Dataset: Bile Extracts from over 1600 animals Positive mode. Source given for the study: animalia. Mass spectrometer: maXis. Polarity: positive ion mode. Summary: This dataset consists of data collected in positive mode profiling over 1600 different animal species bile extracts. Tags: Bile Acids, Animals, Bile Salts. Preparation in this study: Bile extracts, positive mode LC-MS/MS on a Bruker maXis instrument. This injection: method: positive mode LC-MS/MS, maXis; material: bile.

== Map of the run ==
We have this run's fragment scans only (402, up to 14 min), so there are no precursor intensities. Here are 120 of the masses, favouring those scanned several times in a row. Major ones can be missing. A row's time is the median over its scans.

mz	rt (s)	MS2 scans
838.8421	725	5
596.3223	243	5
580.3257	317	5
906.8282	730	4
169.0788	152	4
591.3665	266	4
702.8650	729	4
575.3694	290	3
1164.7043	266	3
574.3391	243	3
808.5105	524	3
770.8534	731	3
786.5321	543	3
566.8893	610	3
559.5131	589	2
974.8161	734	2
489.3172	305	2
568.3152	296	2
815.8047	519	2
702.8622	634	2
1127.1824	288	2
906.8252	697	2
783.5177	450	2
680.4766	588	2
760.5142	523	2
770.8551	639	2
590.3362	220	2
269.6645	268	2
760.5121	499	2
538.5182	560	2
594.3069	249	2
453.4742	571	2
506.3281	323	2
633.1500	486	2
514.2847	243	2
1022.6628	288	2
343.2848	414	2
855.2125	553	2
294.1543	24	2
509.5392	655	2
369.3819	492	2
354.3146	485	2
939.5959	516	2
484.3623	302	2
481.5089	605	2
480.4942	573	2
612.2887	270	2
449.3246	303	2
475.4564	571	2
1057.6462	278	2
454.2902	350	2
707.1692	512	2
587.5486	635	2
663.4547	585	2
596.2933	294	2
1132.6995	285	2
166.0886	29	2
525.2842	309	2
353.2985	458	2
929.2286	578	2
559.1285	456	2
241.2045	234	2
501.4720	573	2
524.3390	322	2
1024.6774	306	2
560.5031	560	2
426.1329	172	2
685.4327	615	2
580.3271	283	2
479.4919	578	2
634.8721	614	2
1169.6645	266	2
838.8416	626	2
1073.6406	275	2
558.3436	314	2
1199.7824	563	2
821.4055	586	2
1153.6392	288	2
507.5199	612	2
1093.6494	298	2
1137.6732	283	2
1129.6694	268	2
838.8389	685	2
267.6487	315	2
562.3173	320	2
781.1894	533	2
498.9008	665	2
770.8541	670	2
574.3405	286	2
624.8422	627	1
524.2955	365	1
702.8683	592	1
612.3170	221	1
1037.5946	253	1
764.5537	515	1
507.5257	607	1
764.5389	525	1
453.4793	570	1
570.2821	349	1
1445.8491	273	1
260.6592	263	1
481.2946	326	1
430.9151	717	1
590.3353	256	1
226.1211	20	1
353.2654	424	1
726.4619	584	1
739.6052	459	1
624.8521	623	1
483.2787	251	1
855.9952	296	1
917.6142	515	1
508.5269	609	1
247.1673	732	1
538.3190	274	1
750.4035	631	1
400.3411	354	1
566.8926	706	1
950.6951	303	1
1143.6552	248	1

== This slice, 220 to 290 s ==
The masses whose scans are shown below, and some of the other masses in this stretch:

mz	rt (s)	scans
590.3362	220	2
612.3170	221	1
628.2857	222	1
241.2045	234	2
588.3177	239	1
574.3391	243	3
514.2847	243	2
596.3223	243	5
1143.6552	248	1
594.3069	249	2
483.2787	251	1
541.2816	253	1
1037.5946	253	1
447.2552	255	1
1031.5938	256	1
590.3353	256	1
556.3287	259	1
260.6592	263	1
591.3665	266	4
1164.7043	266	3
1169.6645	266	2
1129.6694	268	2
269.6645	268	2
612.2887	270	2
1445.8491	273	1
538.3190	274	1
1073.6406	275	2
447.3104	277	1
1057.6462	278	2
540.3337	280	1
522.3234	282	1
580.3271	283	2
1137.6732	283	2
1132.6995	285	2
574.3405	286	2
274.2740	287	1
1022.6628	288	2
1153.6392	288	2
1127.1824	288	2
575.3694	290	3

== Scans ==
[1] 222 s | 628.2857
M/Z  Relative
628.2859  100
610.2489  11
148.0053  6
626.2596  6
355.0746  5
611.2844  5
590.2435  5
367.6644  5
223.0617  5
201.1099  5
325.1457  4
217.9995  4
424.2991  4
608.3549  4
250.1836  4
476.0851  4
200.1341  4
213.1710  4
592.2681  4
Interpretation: Losses from the precursor: 2 H2O to 592.2681. Best ion formula, uncertain: C29H51KNO9S+. This ion alone may not settle the call. Confidence 0.68.

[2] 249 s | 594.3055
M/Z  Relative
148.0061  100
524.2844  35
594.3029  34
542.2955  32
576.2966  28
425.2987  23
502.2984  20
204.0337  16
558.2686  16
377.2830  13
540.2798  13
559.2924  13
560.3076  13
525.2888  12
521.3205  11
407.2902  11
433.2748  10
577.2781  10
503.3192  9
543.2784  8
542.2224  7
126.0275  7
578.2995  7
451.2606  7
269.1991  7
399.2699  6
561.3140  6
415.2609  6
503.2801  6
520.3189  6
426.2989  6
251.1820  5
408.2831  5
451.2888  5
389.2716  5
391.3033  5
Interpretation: Ion C29H49NNaO8S+, likely [M+Na]+ of C29H49NO8S; structure open. Confidence 0.92. Likely class: Steroids and steroid derivatives.

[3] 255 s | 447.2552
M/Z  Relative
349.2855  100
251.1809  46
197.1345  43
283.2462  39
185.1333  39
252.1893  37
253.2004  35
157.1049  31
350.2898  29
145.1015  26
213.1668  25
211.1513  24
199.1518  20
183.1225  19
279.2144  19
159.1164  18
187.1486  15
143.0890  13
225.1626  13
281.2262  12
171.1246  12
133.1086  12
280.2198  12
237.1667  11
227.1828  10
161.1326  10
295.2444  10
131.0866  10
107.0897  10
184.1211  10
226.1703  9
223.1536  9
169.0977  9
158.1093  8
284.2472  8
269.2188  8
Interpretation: Fragments with one fitting formula: 161.1326 C12H17+, 145.1015 C11H13+. Tentative formulas, best first: C26H39O4S+, score 0.15.

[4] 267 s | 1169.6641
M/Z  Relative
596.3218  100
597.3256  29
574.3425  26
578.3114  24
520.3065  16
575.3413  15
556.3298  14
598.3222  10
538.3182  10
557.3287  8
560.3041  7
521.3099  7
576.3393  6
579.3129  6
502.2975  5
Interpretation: Best ion formula, uncertain: C58H102N2NaO16S2+. This ion alone may not settle the call. Some main peaks are unassigned, so the spectrum may be mixed.

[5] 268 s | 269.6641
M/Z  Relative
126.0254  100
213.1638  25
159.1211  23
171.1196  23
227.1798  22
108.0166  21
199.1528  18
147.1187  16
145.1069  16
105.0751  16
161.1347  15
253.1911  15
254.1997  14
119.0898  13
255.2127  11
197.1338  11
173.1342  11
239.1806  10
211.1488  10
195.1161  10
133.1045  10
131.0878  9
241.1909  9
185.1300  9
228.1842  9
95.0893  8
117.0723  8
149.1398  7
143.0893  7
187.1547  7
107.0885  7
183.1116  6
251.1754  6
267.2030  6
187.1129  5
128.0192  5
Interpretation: Not annotated.

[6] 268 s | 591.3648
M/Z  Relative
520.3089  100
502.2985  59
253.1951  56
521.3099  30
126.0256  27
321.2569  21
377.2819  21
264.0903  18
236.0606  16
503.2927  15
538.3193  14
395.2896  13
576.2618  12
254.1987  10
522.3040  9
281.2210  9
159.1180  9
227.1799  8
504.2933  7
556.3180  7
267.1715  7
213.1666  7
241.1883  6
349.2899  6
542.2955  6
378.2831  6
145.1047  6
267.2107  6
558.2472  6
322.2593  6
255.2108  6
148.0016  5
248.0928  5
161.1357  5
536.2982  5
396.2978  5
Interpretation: Tentatively CC(CCC(O)C(C)C(=O)NCCS(=O)(=O)O)C1CCC2C3C(O)CC4CC(O)CCC4(C)C3CC(O)C12C (C29H51NO8S, [M+NH4]+). Confidence 0.58.
Chance of each structure for C29H51NO8S [M+NH4]+: 58% CC(CCC(O)C(C)C(=O)NCCS(=O)(=O)O)C1CCC2C3C(O)CC4CC(O)CCC4(C)C3CC(O)C12C | 42% something else

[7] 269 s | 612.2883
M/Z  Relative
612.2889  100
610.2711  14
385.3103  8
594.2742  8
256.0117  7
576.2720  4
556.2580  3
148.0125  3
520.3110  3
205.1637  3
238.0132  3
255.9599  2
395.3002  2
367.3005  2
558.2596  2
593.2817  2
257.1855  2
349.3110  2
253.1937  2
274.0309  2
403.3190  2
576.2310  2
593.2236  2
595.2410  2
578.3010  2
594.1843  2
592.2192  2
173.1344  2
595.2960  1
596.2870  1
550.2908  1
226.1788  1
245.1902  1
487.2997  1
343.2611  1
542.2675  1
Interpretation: Losses from the precursor: H2S to 578.3010, 2 H2O to 576.2720, 3 H2O to 558.2596.

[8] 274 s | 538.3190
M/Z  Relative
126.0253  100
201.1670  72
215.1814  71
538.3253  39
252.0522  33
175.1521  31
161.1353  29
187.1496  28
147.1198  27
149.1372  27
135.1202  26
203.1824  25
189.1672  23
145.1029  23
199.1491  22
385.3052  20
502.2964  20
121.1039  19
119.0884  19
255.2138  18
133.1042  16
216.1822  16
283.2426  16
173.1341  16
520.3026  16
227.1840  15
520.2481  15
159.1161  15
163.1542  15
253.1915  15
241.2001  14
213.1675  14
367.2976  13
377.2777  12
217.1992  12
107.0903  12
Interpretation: Losses from the precursor: 2 H2O to 502.2964. Best ion formula, uncertain: C29H48NO6S+. Confidence 0.86.

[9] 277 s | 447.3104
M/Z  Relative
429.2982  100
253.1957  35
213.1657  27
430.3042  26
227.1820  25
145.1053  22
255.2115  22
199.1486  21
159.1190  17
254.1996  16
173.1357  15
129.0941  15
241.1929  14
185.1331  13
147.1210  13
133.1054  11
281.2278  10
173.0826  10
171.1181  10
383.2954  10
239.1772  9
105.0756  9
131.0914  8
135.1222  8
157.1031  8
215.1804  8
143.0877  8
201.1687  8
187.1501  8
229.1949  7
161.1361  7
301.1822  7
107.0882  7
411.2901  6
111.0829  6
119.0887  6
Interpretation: Losses from the precursor: H2O to 429.2982. Ion C27H43O5+, likely [M+H-2H2O]+ of C27H46O7; structure open. Confidence 0.86. Likely class: Steroids and steroid derivatives.

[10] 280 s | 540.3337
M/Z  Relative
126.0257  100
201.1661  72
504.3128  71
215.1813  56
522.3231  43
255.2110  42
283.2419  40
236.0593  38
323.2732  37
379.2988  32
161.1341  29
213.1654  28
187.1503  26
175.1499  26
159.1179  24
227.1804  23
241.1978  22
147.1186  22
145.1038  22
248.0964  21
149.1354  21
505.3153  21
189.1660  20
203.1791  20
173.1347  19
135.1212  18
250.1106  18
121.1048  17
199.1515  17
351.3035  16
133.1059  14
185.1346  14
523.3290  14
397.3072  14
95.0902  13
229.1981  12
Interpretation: Losses from the precursor: H2O to 522.3231, 2 H2O to 504.3128. Ion formula C29H50NO6S+; adduct and structure open. Confidence 0.98. Likely class: Steroids and steroid derivatives.

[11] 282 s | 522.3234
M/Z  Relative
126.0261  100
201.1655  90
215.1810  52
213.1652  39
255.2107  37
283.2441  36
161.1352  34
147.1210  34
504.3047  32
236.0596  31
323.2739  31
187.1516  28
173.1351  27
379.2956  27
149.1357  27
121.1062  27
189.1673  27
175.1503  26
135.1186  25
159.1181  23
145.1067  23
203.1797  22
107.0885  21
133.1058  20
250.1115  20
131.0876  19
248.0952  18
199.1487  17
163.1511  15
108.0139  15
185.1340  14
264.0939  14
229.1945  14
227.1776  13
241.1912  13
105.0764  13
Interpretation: Ion formula C29H48NO5S+; adduct and structure open. Confidence 0.99. Likely class: Steroids and steroid derivatives.

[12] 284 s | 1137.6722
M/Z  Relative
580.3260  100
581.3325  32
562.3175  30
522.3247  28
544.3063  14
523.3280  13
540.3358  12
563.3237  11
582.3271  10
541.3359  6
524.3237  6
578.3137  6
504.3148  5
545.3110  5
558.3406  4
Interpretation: Best ion formula, uncertain: C58H102N2NaO14S2+. Some main peaks are unassigned, so the spectrum may be mixed.

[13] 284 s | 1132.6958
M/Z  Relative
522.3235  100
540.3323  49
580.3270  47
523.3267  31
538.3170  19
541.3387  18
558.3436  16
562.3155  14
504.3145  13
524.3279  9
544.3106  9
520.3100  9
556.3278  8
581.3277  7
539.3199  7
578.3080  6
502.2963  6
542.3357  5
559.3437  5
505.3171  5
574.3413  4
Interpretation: Ion formula C58H106N3O14S2+; adduct and structure open. This ion alone may not settle the call. Some main peaks are unassigned, so the spectrum may be mixed.

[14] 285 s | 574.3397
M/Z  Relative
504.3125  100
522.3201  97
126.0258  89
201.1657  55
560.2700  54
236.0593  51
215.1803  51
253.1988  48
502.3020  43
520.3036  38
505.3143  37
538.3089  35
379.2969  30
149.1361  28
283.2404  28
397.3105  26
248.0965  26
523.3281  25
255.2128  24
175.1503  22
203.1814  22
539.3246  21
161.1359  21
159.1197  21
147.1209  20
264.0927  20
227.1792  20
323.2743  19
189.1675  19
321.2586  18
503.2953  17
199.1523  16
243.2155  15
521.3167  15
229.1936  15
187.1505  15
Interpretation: Ion formula C29H52NO8S+; adduct and structure open. Confidence 0.95. Likely class: Steroids and steroid derivatives. A better scan would help confirm this.

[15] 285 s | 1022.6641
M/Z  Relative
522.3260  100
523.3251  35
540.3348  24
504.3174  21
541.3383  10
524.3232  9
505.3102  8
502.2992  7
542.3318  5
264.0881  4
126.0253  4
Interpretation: Best ion formula, uncertain: C56H93N3NaO12+. This ion alone may not settle the call. Some main peaks are unassigned, so the spectrum may be mixed.

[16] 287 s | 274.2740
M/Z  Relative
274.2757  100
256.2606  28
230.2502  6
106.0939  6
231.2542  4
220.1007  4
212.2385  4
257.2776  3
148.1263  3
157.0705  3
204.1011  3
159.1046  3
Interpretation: Ion C16H36NO2+, likely [M+H]+ of C16H35NO2; structure open.

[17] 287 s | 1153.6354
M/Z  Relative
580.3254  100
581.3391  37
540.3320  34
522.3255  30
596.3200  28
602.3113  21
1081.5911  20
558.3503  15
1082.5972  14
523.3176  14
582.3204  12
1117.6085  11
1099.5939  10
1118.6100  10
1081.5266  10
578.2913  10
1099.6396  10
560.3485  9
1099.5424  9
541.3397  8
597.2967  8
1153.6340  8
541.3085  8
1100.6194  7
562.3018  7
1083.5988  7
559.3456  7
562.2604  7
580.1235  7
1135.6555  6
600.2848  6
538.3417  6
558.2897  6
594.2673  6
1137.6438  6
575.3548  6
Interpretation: Losses from the precursor: 2 H2O to 1117.6085. Best ion formula, uncertain: C58H102KN2O14S2+. This ion alone may not settle the call. Some main peaks are unassigned, so the spectrum may be mixed.

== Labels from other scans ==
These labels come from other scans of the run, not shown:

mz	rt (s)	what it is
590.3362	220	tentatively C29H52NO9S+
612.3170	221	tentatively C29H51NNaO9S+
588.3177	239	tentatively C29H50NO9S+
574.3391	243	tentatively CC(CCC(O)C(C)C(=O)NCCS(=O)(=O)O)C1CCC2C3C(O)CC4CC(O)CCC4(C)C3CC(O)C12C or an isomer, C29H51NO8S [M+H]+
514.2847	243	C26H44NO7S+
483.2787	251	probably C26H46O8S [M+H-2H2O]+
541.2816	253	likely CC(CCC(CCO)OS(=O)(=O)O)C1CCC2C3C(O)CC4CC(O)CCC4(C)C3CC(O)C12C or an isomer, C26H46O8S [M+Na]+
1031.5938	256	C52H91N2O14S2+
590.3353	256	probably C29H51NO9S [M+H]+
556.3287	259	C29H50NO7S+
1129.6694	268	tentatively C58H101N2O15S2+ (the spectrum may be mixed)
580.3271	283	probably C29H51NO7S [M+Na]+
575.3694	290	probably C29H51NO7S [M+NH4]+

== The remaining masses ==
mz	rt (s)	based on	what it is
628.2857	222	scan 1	tentatively C29H51KNO9S+
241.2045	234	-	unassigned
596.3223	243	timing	probably [M+Na]+ of the molecule that gives 574.3391 (C29H51NO8S)
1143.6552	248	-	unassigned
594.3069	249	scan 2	probably C29H49NO8S [M+Na]+
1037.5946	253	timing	probably [2M+H]+ of the molecule that gives 483.2787 (C26H46O8S)
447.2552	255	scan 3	unassigned
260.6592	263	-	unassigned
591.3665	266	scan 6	tentatively CC(CCC(O)C(C)C(=O)NCCS(=O)(=O)O)C1CCC2C3C(O)CC4CC(O)CCC4(C)C3CC(O)C12C, C29H51NO8S [M+NH4]+
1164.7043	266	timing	probably [2M+NH4]+ of the molecule that gives 591.3665 (C29H51NO8S)
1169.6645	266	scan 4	tentatively C58H102N2NaO16S2+ (the spectrum may be mixed)
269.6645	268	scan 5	unassigned
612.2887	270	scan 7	unassigned
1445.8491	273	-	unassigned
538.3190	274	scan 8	tentatively C29H48NO6S+
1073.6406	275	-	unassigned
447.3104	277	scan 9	probably C27H46O7 [M+H-2H2O]+
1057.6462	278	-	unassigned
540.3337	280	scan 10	C29H50NO6S+
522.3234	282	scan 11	C29H48NO5S+
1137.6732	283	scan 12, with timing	probably [2M+Na]+ of the molecule that gives 580.3271 (C29H51NO7S)
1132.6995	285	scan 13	probably C58H106N3O14S2+ (the spectrum may be mixed)
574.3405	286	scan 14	probably C29H52NO8S+
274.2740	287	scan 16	probably C16H35NO2 [M+H]+
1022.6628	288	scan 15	tentatively C56H93N3NaO12+ (the spectrum may be mixed)
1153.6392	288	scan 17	tentatively C58H102KN2O14S2+ (the spectrum may be mixed)
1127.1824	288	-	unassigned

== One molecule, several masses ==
- At 243 s, 2 masses probably come from one molecule, tentatively CC(CCC(O)C(C)C(=O)NCCS(=O)(=O)O)C1CCC2C3C(O)CC4CC(O)CCC4(C)C3CC(O)C12C or an isomer (C29H51NO8S): 574.3391 [M+H]+ and 596.3223 [M+Na]+.
- At 251 s, 2 masses probably come from one molecule, C26H46O8S: 483.2787 [M+H-2H2O]+ and 1037.5946 [2M+H]+.
- At 266 s, 2 masses probably come from one molecule, tentatively CC(CCC(O)C(C)C(=O)NCCS(=O)(=O)O)C1CCC2C3C(O)CC4CC(O)CCC4(C)C3CC(O)C12C (C29H51NO8S): 591.3665 [M+NH4]+ and 1164.7043 [2M+NH4]+.
- At 283 s, 2 masses probably come from one molecule, C29H51NO7S: 580.3271 [M+Na]+ and 1137.6732 [2M+Na]+.